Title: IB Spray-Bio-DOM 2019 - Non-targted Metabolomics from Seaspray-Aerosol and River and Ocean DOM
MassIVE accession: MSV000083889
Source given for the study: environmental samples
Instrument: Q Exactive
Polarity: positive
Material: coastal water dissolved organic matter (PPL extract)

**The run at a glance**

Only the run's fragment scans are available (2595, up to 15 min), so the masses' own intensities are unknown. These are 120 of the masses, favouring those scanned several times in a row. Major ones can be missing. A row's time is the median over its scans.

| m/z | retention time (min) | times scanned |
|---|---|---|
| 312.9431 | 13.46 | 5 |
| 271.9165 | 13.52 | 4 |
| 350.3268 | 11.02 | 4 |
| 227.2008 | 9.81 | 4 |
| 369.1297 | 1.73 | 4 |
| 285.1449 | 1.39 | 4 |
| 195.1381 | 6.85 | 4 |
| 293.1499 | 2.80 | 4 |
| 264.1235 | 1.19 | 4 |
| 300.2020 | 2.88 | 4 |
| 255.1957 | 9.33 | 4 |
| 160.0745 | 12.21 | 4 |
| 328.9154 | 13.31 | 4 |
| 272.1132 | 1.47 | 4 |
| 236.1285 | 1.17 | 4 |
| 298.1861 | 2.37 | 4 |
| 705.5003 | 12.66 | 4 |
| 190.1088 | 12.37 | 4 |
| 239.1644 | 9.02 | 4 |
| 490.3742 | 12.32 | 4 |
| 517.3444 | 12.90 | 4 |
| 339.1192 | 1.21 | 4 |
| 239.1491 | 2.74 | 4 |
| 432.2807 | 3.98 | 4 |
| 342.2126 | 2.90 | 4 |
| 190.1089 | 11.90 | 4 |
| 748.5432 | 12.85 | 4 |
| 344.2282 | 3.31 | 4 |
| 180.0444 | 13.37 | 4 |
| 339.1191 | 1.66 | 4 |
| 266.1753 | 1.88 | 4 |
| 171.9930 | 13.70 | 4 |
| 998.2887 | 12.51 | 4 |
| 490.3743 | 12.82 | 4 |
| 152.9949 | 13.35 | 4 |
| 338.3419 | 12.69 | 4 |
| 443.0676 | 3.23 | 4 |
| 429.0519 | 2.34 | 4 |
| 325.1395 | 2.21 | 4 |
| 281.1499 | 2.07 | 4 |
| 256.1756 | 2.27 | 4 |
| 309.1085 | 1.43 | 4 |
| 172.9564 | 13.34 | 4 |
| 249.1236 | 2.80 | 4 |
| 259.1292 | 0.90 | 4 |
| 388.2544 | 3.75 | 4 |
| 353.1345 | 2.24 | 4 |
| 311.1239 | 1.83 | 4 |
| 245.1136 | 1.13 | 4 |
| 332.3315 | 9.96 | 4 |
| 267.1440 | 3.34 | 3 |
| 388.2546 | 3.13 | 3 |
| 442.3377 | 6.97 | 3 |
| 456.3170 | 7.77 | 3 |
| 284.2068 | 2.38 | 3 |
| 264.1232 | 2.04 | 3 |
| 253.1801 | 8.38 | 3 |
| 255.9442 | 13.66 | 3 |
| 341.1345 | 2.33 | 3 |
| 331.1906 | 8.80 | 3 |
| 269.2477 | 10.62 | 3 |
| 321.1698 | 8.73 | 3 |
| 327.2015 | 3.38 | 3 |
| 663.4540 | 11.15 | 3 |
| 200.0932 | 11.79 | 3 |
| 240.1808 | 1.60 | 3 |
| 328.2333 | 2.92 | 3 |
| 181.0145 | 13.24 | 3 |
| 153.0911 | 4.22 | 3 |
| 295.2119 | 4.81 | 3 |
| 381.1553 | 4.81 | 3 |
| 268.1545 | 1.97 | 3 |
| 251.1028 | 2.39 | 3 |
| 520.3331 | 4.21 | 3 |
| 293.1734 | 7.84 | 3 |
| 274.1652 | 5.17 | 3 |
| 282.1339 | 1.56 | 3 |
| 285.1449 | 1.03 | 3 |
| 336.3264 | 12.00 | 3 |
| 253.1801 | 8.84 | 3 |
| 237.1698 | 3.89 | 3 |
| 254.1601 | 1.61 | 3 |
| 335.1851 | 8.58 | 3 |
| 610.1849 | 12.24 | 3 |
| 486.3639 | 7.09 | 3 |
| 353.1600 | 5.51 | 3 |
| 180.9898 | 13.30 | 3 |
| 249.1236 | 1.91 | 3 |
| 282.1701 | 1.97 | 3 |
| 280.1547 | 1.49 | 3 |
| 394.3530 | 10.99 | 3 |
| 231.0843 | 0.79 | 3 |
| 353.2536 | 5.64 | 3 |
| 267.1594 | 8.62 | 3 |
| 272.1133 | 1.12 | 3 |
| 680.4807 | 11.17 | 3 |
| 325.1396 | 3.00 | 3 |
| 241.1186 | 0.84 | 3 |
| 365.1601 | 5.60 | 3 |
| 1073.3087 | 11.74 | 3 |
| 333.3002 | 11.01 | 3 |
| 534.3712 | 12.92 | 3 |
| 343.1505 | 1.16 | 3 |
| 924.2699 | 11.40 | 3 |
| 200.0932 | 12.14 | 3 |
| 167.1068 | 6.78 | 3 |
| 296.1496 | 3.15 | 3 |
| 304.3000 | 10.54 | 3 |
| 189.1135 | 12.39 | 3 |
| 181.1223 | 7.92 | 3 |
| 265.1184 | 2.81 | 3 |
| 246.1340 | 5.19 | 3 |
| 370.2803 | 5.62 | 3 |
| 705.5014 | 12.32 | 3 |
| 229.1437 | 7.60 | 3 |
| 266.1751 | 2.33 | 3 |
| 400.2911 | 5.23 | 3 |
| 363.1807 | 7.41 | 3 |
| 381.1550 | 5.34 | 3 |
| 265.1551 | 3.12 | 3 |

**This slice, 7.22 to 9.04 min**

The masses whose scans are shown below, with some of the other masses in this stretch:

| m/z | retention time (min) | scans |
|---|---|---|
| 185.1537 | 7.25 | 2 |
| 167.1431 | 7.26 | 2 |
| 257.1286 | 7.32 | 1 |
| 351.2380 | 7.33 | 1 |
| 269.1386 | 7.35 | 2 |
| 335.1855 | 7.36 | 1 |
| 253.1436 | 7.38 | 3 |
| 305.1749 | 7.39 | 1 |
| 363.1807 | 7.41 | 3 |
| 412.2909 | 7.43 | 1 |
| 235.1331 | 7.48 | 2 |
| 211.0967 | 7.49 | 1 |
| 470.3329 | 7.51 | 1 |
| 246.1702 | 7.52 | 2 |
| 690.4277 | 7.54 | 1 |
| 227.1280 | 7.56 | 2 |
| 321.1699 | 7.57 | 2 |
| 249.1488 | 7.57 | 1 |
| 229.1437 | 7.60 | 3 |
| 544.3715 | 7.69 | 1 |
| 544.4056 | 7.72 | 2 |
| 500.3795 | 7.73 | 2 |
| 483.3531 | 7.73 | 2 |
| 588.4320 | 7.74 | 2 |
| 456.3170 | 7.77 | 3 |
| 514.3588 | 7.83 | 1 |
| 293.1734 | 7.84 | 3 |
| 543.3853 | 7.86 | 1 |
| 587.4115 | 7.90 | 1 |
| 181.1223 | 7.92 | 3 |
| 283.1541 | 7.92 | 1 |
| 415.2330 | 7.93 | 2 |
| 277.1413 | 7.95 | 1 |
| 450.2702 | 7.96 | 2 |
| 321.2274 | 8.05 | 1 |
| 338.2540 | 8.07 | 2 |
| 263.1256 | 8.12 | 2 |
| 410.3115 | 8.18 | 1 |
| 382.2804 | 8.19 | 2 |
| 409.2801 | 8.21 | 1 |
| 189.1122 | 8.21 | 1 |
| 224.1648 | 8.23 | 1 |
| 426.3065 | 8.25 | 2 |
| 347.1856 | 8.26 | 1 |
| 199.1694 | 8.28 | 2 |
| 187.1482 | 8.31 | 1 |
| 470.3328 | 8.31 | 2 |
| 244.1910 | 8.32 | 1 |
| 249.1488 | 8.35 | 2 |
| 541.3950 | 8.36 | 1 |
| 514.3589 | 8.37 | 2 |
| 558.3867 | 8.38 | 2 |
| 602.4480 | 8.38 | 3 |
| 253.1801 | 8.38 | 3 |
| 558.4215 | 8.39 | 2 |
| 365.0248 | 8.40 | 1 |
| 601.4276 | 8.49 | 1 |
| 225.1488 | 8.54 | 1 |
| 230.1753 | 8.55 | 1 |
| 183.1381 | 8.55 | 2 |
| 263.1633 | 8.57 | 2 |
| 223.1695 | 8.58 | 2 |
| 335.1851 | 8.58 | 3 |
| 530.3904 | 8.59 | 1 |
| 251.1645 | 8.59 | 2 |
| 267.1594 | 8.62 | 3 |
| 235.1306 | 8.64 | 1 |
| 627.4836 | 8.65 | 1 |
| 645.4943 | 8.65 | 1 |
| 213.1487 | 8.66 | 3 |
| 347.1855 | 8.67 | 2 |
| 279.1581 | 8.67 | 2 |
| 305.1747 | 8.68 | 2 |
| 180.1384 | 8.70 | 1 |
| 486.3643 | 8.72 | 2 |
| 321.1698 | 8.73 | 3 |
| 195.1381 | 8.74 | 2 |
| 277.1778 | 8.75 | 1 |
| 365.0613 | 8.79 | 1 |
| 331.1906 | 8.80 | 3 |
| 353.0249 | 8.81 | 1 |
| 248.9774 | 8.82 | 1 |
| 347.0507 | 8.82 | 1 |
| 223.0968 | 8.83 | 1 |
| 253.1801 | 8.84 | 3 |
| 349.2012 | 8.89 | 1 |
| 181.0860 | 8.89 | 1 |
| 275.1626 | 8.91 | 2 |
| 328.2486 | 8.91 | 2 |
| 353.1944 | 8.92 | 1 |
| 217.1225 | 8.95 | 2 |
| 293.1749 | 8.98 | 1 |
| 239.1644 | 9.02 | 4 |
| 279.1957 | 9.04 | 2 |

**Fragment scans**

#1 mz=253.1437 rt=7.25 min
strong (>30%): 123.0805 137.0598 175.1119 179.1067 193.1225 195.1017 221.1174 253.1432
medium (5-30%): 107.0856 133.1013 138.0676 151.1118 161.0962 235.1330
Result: C14H21O4+; most likely C14H20O4 as [M+H]+. No structure assigned. A better scan would help confirm this. Confidence 0.79.
Peaks:
  107.0856 = C8H11+
  123.0805 = C8H11O+
  133.1013 = C10H13+
  137.0598 = C8H9O2+
  138.0676 = C8H10O2+•
  151.1118 = C10H15O+
  161.0962 = C11H13O+ (C3H8O3 lost)
  175.1119 = C12H15O+ (C2H6O3 lost)
  179.1067 = C11H15O2+ (C3H6O2 lost)
  193.1225 = C12H17O2+ (C2H4O2 lost)
  195.1017 = C11H15O3+ (C3H6O lost)
  221.1174 = C13H17O3+ (CH4O lost)
  235.1330 = C14H19O3+ (H2O lost)
  253.1432 = precursor

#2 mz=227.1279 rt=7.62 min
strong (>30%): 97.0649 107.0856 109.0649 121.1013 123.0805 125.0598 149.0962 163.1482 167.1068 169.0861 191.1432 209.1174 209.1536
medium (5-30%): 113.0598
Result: C12H19O4+; most likely C12H18O4 as [M+H]+. No structure assigned. Confidence 0.85.
Peaks:
  97.0649 = C6H9O+
  107.0856 = C8H11+
  109.0649 = C7H9O+
  113.0598 = C6H9O2+
  121.1013 = C9H13+
  123.0805 = C8H11O+
  125.0598 = C7H9O2+
  149.0962 = C10H13O+ (C2H6O3 lost)
  167.1068 = C10H15O2+ (C2H4O2 lost)
  169.0861 = C9H13O3+ (C3H6O lost)
  209.1174 = C12H17O3+ (H2O lost)

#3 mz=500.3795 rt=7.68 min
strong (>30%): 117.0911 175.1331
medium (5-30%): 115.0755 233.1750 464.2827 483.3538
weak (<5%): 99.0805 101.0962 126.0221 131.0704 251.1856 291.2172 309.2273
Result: [M+NH4]+ of C24H50O9, probably PPG (8), CC(O)COC(C)COC(C)COC(C)COC(C)COC(C)COC(C)COC(C)CO. Confidence 0.77. Class: Organooxygen compounds.
Peaks:
  115.0755 = C6H11O2+
  117.0911 = C6H13O2+
  131.0704 = C6H11O3+
  175.1331 = C9H19O3+
  233.1750 = C12H25O4+
  483.3538 = C24H51O9+ (NH3 lost)
Ranked candidates for C24H50O9 [M+NH4]+:
  PPG (8), CC(O)COC(C)COC(C)COC(C)COC(C)COC(C)COC(C)COC(C)CO 0.77
  OCCCOCCCOCCCOCCCOCCCOCCCOCCCOCCCO 0.05
  CC(O)COC(C)COC(C)COC(C)COCC(C)OCC(C)OCC(C)OCC(C)O 0.04
  not listed 0.14

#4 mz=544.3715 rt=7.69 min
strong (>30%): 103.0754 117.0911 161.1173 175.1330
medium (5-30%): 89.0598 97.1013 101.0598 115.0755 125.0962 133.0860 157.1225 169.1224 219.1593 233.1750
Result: C25H54NO11+; most likely C25H50O11 as [M+NH4]+. No structure assigned. A better scan would help confirm this. Confidence 0.80.
Peaks:
  89.0598 = C4H9O2+
  97.1013 = C7H13+
  101.0598 = C5H9O2+
  103.0754 = C5H11O2+
  115.0755 = C6H11O2+
  117.0911 = C6H13O2+
  125.0962 = C8H13O+
  133.0860 = C6H13O3+
  157.1225 = C9H17O2+
  161.1173 = C8H17O3+
  169.1224 = C10H17O2+
  175.1330 = C9H19O3+
  219.1593 = C11H23O4+
  233.1750 = C12H25O4+

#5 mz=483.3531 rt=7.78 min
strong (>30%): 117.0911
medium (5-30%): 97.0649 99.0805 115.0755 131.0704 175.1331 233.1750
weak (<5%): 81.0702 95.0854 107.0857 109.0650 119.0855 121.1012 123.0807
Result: Comes out with scan 3, and together they fit one molecule, C24H50O9, as [M+NH4]+ there and [M+H]+ here. [M+H]+ of C24H50O9; probably PPG (8), CC(O)COC(C)COC(C)COC(C)COC(C)COC(C)COC(C)COC(C)CO or a near isomer. Confidence 0.87. Class: Organooxygen compounds.
Peaks:
  81.0702 = C6H9+
  95.0854 = C7H11+
  97.0649 = C6H9O+
  99.0805 = C6H11O+
  107.0857 = C8H11+
  109.0650 = C7H9O+
  115.0755 = C6H11O2+
  117.0911 = C6H13O2+
  119.0855 = C9H11+
  121.1012 = C9H13+
  123.0807 = C8H11O+
  131.0704 = C6H11O3+
  175.1331 = C9H19O3+
  233.1750 = C12H25O4+
Ranked candidates for C24H50O9 [M+H]+:
  PPG (8), CC(O)COC(C)COC(C)COC(C)COC(C)COC(C)COC(C)COC(C)CO 0.32
  CC(O)COC(C)COC(C)COC(C)COCC(C)OCC(C)OCC(C)OCC(C)O 0.06
  not listed 0.62

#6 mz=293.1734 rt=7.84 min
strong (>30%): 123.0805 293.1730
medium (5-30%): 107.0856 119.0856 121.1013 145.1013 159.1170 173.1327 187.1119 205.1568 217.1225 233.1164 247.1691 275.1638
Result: Ion formula probably C15H26NaO4+. A better scan would help confirm this. Confidence 0.75.
Peaks:
  107.0856 = C8H11+
  119.0856 = C9H11+
  121.1013 = C9H13+
  123.0805 = C8H11O+
  145.1013 = C11H13+
  159.1170 = C12H15+
  173.1327 = C13H17+
  187.1119 = C13H15O+
  205.1568 = C12H22NaO+ (C3H4O3 lost)
  293.1730 = precursor

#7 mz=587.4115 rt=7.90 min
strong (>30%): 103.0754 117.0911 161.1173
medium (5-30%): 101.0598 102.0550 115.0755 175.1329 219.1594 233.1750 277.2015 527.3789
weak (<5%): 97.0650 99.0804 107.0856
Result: Fragments with one fitting formula: 161.1173 C8H17O3+, 117.0911 C6H13O2+, 115.0755 C6H11O2+, 103.0754 C5H11O2+, 102.0550 C4H8NO2+, 101.0598 C5H9O2+. No confident formula. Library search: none.

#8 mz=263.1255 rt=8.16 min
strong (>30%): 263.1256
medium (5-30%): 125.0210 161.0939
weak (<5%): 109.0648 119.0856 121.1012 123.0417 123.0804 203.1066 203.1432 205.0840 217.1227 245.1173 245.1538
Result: C13H20NaO4+; most likely C13H20O4 as [M+Na]+. No structure assigned. Confidence 0.93.
Peaks:
  109.0648 = C7H9O+
  119.0856 = C9H11+
  121.1012 = C9H13+
  123.0417 = C5H8NaO2+
  123.0804 = C8H11O+
  125.0210 = C4H6NaO3+
  161.0939 = C9H14NaO+
  203.1066 = C13H15O2+
  205.0840 = C10H14NaO3+ (C3H6O lost)
  263.1256 = precursor

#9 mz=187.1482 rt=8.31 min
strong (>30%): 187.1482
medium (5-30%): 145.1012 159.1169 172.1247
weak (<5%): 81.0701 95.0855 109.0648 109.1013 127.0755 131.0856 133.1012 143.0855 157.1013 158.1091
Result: Composition C14H19+; not identified further. Confidence 1.00.
Peaks:
  81.0701 = C6H9+
  95.0855 = C7H11+ (C7H8 lost)
  109.1013 = C8H13+ (C6H6 lost)
  131.0856 = C10H11+ (C4H8 lost)
  133.1012 = C10H13+ (C4H6 lost)
  143.0855 = C11H11+ (C3H8 lost)
  145.1012 = C11H13+ (C3H6 lost)
  157.1013 = C12H13+ (C2H6 lost)
  159.1169 = C12H15+ (C2H4 lost)
  172.1247 = C13H16+•
  187.1482 = precursor

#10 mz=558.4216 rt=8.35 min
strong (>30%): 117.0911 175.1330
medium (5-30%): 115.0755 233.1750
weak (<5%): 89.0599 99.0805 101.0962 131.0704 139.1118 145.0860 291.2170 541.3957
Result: [M+NH4]+ of C27H56O10; best candidate, uncertain: PPG (9), CC(O)COC(C)COC(C)COC(C)COC(C)COC(C)COC(C)COC(C)COC(C)CO. Confidence 0.67. Class: Organooxygen compounds.
Peaks:
  115.0755 = C6H11O2+
  117.0911 = C6H13O2+
  131.0704 = C6H11O3+
  175.1330 = C9H19O3+
  233.1750 = C12H25O4+
Ranked candidates for C27H56O10 [M+NH4]+:
  PPG (9), CC(O)COC(C)COC(C)COC(C)COC(C)COC(C)COC(C)COC(C)COC(C)CO 0.67
  not listed 0.33

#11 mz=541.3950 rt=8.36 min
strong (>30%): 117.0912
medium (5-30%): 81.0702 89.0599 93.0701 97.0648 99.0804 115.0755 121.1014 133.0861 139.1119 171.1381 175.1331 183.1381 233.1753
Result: Elutes with scan 10, and the two masses fit one molecule, C27H56O10, as [M+NH4]+ there and [M+H]+ here. Tentatively PPG (9), CC(O)COC(C)COC(C)COC(C)COC(C)COC(C)COC(C)COC(C)COC(C)CO or a related isomer (C27H56O10, [M+H]+). Confidence 0.64.
Peaks:
  81.0702 = C6H9+
  89.0599 = C4H9O2+
  93.0701 = C7H9+
  97.0648 = C6H9O+
  99.0804 = C6H11O+
  115.0755 = C6H11O2+
  117.0912 = C6H13O2+
  121.1014 = C9H13+
  133.0861 = C6H13O3+
  139.1119 = C9H15O+
  171.1381 = C10H19O2+
  175.1331 = C9H19O3+
  183.1381 = C11H19O2+
  233.1753 = C12H25O4+
Ranked candidates for C27H56O10 [M+H]+:
  PPG (9), CC(O)COC(C)COC(C)COC(C)COC(C)COC(C)COC(C)COC(C)COC(C)CO 0.31
  not listed 0.69

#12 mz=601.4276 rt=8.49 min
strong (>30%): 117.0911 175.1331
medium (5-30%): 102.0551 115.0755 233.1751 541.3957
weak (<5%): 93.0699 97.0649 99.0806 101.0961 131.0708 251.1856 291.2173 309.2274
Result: Fragments with one fitting formula: 117.0911 C6H13O2+, 115.0755 C6H11O2+, 102.0551 C4H8NO2+. No confident formula. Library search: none.

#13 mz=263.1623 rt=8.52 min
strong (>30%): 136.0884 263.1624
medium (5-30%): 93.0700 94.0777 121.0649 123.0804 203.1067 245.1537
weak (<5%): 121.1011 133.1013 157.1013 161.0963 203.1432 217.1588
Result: Ion formula probably C14H24NaO3+. Another ion of the same compound would help confirm this. Confidence 0.87.
Peaks:
  93.0700 = C7H9+
  121.0649 = C8H9O+
  123.0804 = C8H11O+
  133.1013 = C10H13+
  136.0884 = C9H12O+•
  161.0963 = C11H13O+
  203.1432 = C14H19O+
  263.1624 = precursor

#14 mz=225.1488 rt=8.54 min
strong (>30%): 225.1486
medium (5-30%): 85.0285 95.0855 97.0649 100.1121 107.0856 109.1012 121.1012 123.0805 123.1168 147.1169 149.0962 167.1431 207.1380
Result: C13H21O3+; most likely C13H20O3 as [M+H]+. No structure assigned. Confidence 0.79.
Peaks:
  85.0285 = C4H5O2+
  95.0855 = C7H11+
  97.0649 = C6H9O+
  107.0856 = C8H11+
  109.1012 = C8H13+
  121.1012 = C9H13+
  123.0805 = C8H11O+
  123.1168 = C9H15+
  147.1169 = C11H15+ (C2H6O3 lost)
  149.0962 = C10H13O+ (C3H8O2 lost)
  167.1431 = C11H19O+ (C2H2O2 lost)
  207.1380 = C13H19O2+ (H2O lost)
  225.1486 = precursor

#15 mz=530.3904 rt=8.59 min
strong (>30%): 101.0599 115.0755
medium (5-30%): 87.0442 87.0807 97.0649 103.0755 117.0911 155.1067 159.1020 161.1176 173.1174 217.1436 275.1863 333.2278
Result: C25H56NO10+; most likely C25H52O10 as [M+NH4]+. No structure assigned. Confidence 0.71. Class: Organooxygen compounds.
Peaks:
  87.0442 = C4H7O2+
  87.0807 = C5H11O+
  97.0649 = C6H9O+
  101.0599 = C5H9O2+
  103.0755 = C5H11O2+
  115.0755 = C6H11O2+
  117.0911 = C6H13O2+
  155.1067 = C9H15O2+
  159.1020 = C8H15O3+
  161.1176 = C8H17O3+
  173.1174 = C9H17O3+
  217.1436 = C11H21O4+
  275.1863 = C14H27O5+

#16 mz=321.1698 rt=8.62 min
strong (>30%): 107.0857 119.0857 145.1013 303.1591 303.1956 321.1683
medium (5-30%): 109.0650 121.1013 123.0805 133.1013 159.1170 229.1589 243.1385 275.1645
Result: C18H25O5+; most likely C18H24O5 as [M+H]+. No structure assigned. Confidence 0.80.
Peaks:
  107.0857 = C8H11+
  109.0650 = C7H9O+
  119.0857 = C9H11+
  121.1013 = C9H13+
  123.0805 = C8H11O+
  133.1013 = C10H13+
  145.1013 = C11H13+
  159.1170 = C12H15+
  229.1589 = C16H21O+ (C2H4O4 lost)
  243.1385 = C16H19O2+ (C2H6O3 lost)
  275.1645 = C17H23O3+ (CH2O2 lost)
  303.1591 = C18H23O4+ (H2O lost)
  321.1683 = precursor

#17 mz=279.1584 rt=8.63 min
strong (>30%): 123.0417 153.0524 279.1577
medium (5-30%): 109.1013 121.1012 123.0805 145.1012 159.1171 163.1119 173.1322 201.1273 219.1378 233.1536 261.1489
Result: C16H23O4+; most likely C16H22O4 as [M+H]+. No structure assigned. A better scan would help confirm this. Confidence 0.74.
Peaks:
  109.1013 = C8H13+
  121.1012 = C9H13+
  123.0805 = C8H11O+
  145.1012 = C11H13+
  159.1171 = C12H15+
  163.1119 = C11H15O+
  173.1322 = C13H17+
  201.1273 = C14H17O+ (C2H6O3 lost)
  219.1378 = C14H19O2+ (C2H4O2 lost)
  233.1536 = C15H21O2+ (CH2O2 lost)
  261.1489 = C16H21O3+ (H2O lost)
  279.1577 = precursor
Ranked candidates for C16H22O4 [M+H]+:
  Dibutyl phthalate, CCCCOC(=O)c1ccccc1C(=O)OCCCC 0.10
  not listed 0.90

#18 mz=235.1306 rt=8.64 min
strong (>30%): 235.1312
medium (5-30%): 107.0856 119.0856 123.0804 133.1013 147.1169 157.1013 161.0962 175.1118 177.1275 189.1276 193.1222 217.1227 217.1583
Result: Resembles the [M+Na]+ spectrum of 5-Dodecanolide (CCCCCCCC1CCCC(=O)O1, m/z 221.1512); the precursor differs by +O -H2. That gives C12H20O3 ([M+Na]+). The formula is firmer than the structure.
Peaks:
  107.0856 = C8H11+
  119.0856 = C9H11+
  123.0804 = C8H11O+
  133.1013 = C10H13+
  147.1169 = C11H15+
  157.1013 = C12H13+
  161.0962 = C11H13O+
  175.1118 = C12H15O+
  193.1222 = C12H17O2+
  235.1312 = precursor

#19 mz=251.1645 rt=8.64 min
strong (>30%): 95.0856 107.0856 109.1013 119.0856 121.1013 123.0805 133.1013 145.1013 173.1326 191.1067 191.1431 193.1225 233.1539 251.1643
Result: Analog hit: 5-hydroxyculmorin | CC1(C)C(O)CCC2(C)C3C(O)CC2(C)C(O)C31 | [M+H-H2O]+ | delta +13.9793 | +O -H2. That gives C15H23O3+. The link is tentative.
Peaks:
  95.0856 = C7H11+
  107.0856 = C8H11+
  109.1013 = C8H13+
  119.0856 = C9H11+
  121.1013 = C9H13+
  123.0805 = C8H11O+
  133.1013 = C10H13+
  145.1013 = C11H13+
  173.1326 = C13H17+ (C2H6O3 lost)
  191.1067 = C12H15O2+ (C3H8O lost)
  191.1431 = C13H19O+ (C2H4O2 lost)
  233.1539 = C15H21O2+ (H2O lost)
  251.1643 = precursor

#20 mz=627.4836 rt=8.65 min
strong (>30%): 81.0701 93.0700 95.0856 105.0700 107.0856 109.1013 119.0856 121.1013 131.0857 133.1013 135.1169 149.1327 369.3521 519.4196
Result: C36H67O8+; most likely C36H66O8 as [M+H]+. No structure assigned. Confidence 0.84.
Peaks:
  81.0701 = C6H9+
  93.0700 = C7H9+
  95.0856 = C7H11+
  105.0700 = C8H9+
  107.0856 = C8H11+
  109.1013 = C8H13+
  119.0856 = C9H11+
  121.1013 = C9H13+
  131.0857 = C10H11+
  133.1013 = C10H13+
  135.1169 = C10H15+
  149.1327 = C11H17+

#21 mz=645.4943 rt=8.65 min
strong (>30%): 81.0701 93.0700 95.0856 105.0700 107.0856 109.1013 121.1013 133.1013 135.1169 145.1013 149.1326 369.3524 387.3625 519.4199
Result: Ion formula probably C36H69O9+. Another ion of the same compound would help confirm this. Confidence 0.78.
Peaks:
  81.0701 = C6H9+
  93.0700 = C7H9+
  95.0856 = C7H11+
  105.0700 = C8H9+
  107.0856 = C8H11+
  109.1013 = C8H13+
  121.1013 = C9H13+
  133.1013 = C10H13+
  135.1169 = C10H15+
  145.1013 = C11H13+
  149.1326 = C11H17+

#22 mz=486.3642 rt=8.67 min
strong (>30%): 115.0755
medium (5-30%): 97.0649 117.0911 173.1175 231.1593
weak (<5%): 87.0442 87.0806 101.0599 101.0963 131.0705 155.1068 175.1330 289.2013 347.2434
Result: C23H52NO9+; most likely C23H48O9 as [M+NH4]+. No structure assigned. Confidence 0.77.
Peaks:
  97.0649 = C6H9O+
  101.0599 = C5H9O2+
  101.0963 = C6H13O+
  115.0755 = C6H11O2+
  117.0911 = C6H13O2+
  173.1175 = C9H17O3+
  231.1593 = C12H23O4+

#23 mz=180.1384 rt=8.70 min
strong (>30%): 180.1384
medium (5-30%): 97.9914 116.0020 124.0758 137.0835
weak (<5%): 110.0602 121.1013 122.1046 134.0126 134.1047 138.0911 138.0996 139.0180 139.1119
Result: Composition C11H18NO+; not identified further.

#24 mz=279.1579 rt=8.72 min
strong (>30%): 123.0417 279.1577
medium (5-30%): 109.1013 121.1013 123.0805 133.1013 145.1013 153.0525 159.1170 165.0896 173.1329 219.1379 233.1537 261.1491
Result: Precursor loses C2H4O2 to 219.1379. Fragments with one fitting formula: 173.1329 C13H17+, 159.1170 C12H15+, 145.1013 C11H13+, 133.1013 C10H13+, 123.0805 C8H11O+, 121.1013 C9H13+, 109.1013 C8H13+. No confident formula. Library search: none.

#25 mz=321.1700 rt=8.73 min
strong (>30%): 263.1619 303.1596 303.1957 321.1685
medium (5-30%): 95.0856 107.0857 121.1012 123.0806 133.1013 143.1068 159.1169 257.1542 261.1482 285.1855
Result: Ion formula probably C18H25O5+. Confidence 0.87.
Peaks:
  95.0856 = C7H11+
  107.0857 = C8H11+
  121.1012 = C9H13+
  123.0806 = C8H11O+
  133.1013 = C10H13+
  143.1068 = C8H15O2+
  159.1169 = C12H15+
  257.1542 = C17H21O2+ (CH2O2 + H2O lost)
  261.1482 = C16H21O3+ (C2H4O2 lost)
  303.1596 = C18H23O4+ (H2O lost)
  321.1685 = precursor

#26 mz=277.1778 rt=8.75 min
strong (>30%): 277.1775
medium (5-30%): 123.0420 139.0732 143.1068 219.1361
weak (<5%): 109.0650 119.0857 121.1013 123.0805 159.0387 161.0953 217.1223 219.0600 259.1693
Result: Fragments with one fitting formula: 143.1068 C8H15O2+, 123.0805 C8H11O+, 121.1013 C9H13+, 109.0650 C7H9O+. No confident formula. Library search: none.

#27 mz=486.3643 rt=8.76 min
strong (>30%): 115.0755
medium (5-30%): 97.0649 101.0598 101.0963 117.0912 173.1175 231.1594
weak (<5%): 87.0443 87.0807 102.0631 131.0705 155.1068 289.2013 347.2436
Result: C23H52NO9+; most likely C23H48O9 as [M+NH4]+. No structure assigned. Confidence 0.77.
Peaks:
  87.0443 = C4H7O2+
  97.0649 = C6H9O+
  101.0598 = C5H9O2+
  101.0963 = C6H13O+
  115.0755 = C6H11O2+
  117.0912 = C6H13O2+
  173.1175 = C9H17O3+
  231.1594 = C12H23O4+

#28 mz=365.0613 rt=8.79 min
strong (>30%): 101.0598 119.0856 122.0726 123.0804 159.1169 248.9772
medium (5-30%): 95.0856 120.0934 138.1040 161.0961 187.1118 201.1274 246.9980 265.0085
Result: Fragments with one fitting formula: 159.1169 C12H15+, 123.0804 C8H11O+, 119.0856 C9H11+, 101.0598 C5H9O2+, 95.0856 C7H11+. Candidate ion formulas, none certain: C18H18ClO4S+ 0.32; C19H18KO3S+ 0.10. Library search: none.

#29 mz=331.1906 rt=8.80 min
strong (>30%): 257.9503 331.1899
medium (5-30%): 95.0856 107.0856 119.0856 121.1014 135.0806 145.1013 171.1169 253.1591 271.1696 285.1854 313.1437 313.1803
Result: Composition C20H27O4+; not identified further. Confidence 1.00.
Peaks:
  95.0856 = C7H11+
  107.0856 = C8H11+
  119.0856 = C9H11+
  121.1014 = C9H13+
  135.0806 = C9H11O+
  145.1013 = C11H13+
  171.1169 = C13H15+
  253.1591 = C18H21O+ (C2H6O3 lost)
  271.1696 = C18H23O2+ (C2H4O2 lost)
  285.1854 = C19H25O2+ (CH2O2 lost)
  313.1803 = C20H25O3+ (H2O lost)
  331.1899 = precursor

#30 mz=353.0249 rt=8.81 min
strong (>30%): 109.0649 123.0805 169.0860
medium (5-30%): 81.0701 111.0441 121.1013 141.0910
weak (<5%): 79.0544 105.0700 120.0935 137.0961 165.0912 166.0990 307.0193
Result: Fragments with one fitting formula: 141.0910 C8H13O2+, 123.0805 C8H11O+, 121.1013 C9H13+, 111.0441 C6H7O2+, 109.0649 C7H9O+, 81.0701 C6H9+. Candidate ion formulas, none certain: C13H14BrN4O3+ 0.26. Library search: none.

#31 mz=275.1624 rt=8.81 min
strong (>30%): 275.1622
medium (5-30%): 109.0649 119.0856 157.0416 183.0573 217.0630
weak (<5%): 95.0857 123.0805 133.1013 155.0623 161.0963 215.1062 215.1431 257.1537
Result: C15H24NaO3+; most likely C15H24O3 as [M+Na]+. No structure assigned. Another ion of the same compound would help confirm this. Confidence 0.73.
Peaks:
  95.0857 = C7H11+
  109.0649 = C7H9O+
  119.0856 = C9H11+
  123.0805 = C8H11O+
  133.1013 = C10H13+
  161.0963 = C11H13O+
  215.1431 = C15H19O+
  275.1622 = precursor

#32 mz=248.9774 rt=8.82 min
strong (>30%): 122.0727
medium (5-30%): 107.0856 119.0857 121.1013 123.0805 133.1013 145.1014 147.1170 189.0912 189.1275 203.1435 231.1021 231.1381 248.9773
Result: No confident formula. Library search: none.

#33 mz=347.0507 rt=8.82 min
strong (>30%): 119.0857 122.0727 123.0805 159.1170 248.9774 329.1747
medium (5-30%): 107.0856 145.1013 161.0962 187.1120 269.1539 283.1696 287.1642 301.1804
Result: Fragments with one fitting formula: 145.1013 C11H13+, 123.0805 C8H11O+, 119.0857 C9H11+, 107.0856 C8H11+. Candidate ion formulas, none certain: C15H16BrN4O+ 0.27; C18H16ClO3S+ 0.10. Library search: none.

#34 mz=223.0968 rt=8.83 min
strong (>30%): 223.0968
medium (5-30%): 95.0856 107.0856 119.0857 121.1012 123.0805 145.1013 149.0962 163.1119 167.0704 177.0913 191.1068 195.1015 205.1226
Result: C12H15O4+; most likely C12H14O4 as [M+H]+. No structure assigned. Confidence 0.81.
Peaks:
  95.0856 = C7H11+
  107.0856 = C8H11+
  119.0857 = C9H11+
  121.1012 = C9H13+
  123.0805 = C8H11O+
  145.1013 = C11H13+ (CH2O4 lost)
  149.0962 = C10H13O+ (C2H2O3 lost)
  167.0704 = C9H11O3+ (C3H4O lost)
  177.0913 = C11H13O2+ (CH2O2 lost)
  195.1015 = C11H15O3+ (CO lost)
  223.0968 = precursor

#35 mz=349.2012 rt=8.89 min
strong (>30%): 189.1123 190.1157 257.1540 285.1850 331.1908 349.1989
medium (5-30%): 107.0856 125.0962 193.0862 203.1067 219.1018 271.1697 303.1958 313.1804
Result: Precursor loses H2O to 331.1908, 2 H2O to 313.1804, CH2O2 to 303.1958, CH2O2 + H2O to 285.1850. Fragments with one fitting formula: 125.0962 C8H13O+, 107.0856 C8H11+. No confident formula. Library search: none.

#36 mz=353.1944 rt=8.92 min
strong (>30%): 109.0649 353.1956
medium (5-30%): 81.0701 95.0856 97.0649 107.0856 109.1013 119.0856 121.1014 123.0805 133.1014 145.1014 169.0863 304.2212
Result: Fragments with one fitting formula: 169.0863 C9H13O3+, 145.1014 C11H13+, 133.1014 C10H13+, 123.0805 C8H11O+, 121.1014 C9H13+, 119.0856 C9H11+, 109.1013 C8H13+, 109.0649 C7H9O+, 107.0856 C8H11+, 97.0649 C6H9O+, 95.0856 C7H11+, 81.0701 C6H9+. No confident formula. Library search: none.

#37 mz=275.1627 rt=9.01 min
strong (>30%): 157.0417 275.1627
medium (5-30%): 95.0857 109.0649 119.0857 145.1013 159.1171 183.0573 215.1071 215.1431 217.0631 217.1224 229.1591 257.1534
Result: Fragments with one fitting formula: 159.1171 C12H15+, 145.1013 C11H13+, 119.0857 C9H11+, 109.0649 C7H9O+, 95.0857 C7H11+. No confident formula. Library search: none.

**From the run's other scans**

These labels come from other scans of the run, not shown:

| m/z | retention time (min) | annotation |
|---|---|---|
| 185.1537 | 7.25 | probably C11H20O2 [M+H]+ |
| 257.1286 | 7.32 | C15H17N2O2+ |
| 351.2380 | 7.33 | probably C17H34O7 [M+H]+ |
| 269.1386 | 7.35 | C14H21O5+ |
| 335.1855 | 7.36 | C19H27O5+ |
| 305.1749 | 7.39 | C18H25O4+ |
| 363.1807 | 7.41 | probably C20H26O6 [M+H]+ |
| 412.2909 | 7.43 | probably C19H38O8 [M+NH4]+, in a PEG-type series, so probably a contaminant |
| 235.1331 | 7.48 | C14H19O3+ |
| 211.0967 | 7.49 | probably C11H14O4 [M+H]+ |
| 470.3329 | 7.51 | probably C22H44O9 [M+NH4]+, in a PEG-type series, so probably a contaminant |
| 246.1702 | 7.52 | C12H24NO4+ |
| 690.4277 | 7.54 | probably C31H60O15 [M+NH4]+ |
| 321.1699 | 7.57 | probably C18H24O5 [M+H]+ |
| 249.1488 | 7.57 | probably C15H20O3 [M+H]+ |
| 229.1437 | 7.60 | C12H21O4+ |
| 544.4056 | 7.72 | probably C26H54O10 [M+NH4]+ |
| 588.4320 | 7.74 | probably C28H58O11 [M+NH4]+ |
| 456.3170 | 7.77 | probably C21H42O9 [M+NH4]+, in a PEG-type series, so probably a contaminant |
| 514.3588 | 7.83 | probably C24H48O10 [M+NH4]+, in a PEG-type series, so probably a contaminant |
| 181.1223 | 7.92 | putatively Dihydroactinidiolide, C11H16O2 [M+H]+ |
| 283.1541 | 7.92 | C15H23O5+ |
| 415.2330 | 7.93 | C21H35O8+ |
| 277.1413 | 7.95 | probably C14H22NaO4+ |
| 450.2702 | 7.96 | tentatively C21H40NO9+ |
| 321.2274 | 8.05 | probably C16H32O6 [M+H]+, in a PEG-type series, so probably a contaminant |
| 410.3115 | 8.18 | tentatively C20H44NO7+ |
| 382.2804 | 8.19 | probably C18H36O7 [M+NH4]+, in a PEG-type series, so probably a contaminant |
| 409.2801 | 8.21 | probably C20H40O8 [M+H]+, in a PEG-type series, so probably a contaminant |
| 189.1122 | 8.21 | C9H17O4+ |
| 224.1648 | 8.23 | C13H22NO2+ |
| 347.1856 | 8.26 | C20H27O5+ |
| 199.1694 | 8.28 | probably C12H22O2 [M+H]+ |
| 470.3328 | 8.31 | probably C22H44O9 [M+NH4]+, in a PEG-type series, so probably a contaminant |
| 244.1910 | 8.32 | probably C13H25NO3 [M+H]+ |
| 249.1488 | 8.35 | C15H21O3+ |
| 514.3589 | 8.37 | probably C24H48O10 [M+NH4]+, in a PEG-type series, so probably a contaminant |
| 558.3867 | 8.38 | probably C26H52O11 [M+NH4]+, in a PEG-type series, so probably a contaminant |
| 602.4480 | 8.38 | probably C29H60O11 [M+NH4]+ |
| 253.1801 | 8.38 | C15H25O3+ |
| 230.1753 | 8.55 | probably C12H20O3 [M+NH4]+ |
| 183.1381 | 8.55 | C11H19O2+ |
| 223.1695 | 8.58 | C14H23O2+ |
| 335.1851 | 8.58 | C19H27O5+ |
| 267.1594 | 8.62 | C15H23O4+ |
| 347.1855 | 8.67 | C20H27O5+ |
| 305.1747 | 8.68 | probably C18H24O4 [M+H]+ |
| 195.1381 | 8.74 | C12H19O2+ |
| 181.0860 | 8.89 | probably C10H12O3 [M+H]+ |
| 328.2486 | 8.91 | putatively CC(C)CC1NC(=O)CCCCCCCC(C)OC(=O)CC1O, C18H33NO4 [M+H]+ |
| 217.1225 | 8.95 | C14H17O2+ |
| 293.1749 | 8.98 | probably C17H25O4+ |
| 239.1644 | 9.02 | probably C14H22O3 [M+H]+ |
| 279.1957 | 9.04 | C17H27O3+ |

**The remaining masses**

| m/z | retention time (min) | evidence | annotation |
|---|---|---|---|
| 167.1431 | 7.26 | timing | probably [M+H-H2O]+ of the molecule that gives 185.1537 (C11H20O2) |
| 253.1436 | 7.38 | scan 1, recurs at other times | probably C14H20O4 [M+H]+ (perhaps background, or a peak's tail) |
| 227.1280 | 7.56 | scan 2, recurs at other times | probably C12H18O4 [M+H]+ (perhaps background, or a peak's tail) |
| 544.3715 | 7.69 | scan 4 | probably C25H50O11 [M+NH4]+ |
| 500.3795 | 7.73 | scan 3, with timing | probably [M+NH4]+ of the molecule that gives 483.3531 (likely PPG (8) or an isomer), usually a lab contaminant |
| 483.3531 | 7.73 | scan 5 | likely PPG (8) or an isomer, C24H50O9 [M+H]+, usually a lab contaminant |
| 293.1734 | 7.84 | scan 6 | tentatively C15H26NaO4+ |
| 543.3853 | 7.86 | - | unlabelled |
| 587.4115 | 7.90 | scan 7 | unlabelled |
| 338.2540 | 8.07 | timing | probably [M+NH4]+ of the molecule that gives 321.2274 (C16H32O6), in a PEG-type series, so probably a contaminant |
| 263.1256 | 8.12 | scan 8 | probably C13H20O4 [M+Na]+ |
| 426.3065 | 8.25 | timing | probably [M+NH4]+ of the molecule that gives 409.2801 (C20H40O8), in a PEG-type series, so probably a contaminant |
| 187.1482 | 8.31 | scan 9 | C14H19+ |
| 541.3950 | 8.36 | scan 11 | tentatively PPG (9) or an isomer, C27H56O10 [M+H]+, usually a lab contaminant |
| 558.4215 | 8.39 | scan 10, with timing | probably [M+NH4]+ of the molecule that gives 541.3950 (tentatively PPG (9) or an isomer), usually a lab contaminant |
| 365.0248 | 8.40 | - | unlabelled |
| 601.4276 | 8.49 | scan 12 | unlabelled |
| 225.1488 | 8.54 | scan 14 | probably C13H20O3 [M+H]+ |
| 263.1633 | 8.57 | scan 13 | tentatively C14H24NaO3+ |
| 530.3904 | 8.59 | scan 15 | probably C25H52O10 [M+NH4]+ |
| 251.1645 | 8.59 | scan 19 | C15H23O3+ |
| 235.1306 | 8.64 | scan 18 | probably C12H20O3 [M+Na]+ |
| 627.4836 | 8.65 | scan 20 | probably C36H66O8 [M+H]+ |
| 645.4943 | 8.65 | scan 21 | tentatively C36H69O9+ |
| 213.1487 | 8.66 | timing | probably [M+H]+ of the molecule that gives 235.1306 (C12H20O3) |
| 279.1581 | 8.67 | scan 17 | probably C16H22O4 [M+H]+ |
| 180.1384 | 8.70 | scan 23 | probably C11H18NO+ |
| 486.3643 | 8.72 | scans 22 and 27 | probably C23H48O9 [M+NH4]+ |
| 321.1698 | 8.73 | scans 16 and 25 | probably C18H24O5 [M+H]+ |
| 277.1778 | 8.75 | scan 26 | unlabelled |
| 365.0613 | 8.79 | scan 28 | unlabelled |
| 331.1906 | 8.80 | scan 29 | C20H27O4+ |
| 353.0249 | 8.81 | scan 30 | unlabelled |
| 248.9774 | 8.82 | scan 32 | unlabelled |
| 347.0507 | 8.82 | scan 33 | unlabelled |
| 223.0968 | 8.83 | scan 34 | probably C12H14O4 [M+H]+ |
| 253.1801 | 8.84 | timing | probably [M+H]+ of the molecule that gives 275.1626 (C15H24O3) |
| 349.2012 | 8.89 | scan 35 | unlabelled |
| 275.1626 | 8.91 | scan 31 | probably C15H24O3 [M+Na]+ |
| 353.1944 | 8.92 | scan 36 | unlabelled |

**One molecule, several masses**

- At 7.25 min, 2 masses probably come from one molecule, C11H20O2: 185.1537 [M+H]+ and 167.1431 [M+H-H2O]+.
- At 7.73 min, 2 masses probably come from one molecule, likely PPG (8) or an isomer (C24H50O9), usually a lab contaminant: 483.3531 [M+H]+ and 500.3795 [M+NH4]+.
- At 8.05 min, 2 masses probably come from one molecule, C16H32O6, in a PEG-type series, so probably a contaminant: 321.2274 [M+H]+ and 338.2540 [M+NH4]+.
- At 8.21 min, 2 masses probably come from one molecule, C20H40O8, in a PEG-type series, so probably a contaminant: 409.2801 [M+H]+ and 426.3065 [M+NH4]+.
- At 8.36 min, 2 masses probably come from one molecule, tentatively PPG (9) or an isomer (C27H56O10), usually a lab contaminant: 541.3950 [M+H]+ and 558.4215 [M+NH4]+.
- At 8.64 min, 2 masses probably come from one molecule, C12H20O3: 235.1306 [M+Na]+ and 213.1487 [M+H]+.
- At 8.91 min, 2 masses probably come from one molecule, C15H24O3: 275.1626 [M+Na]+ and 253.1801 [M+H]+.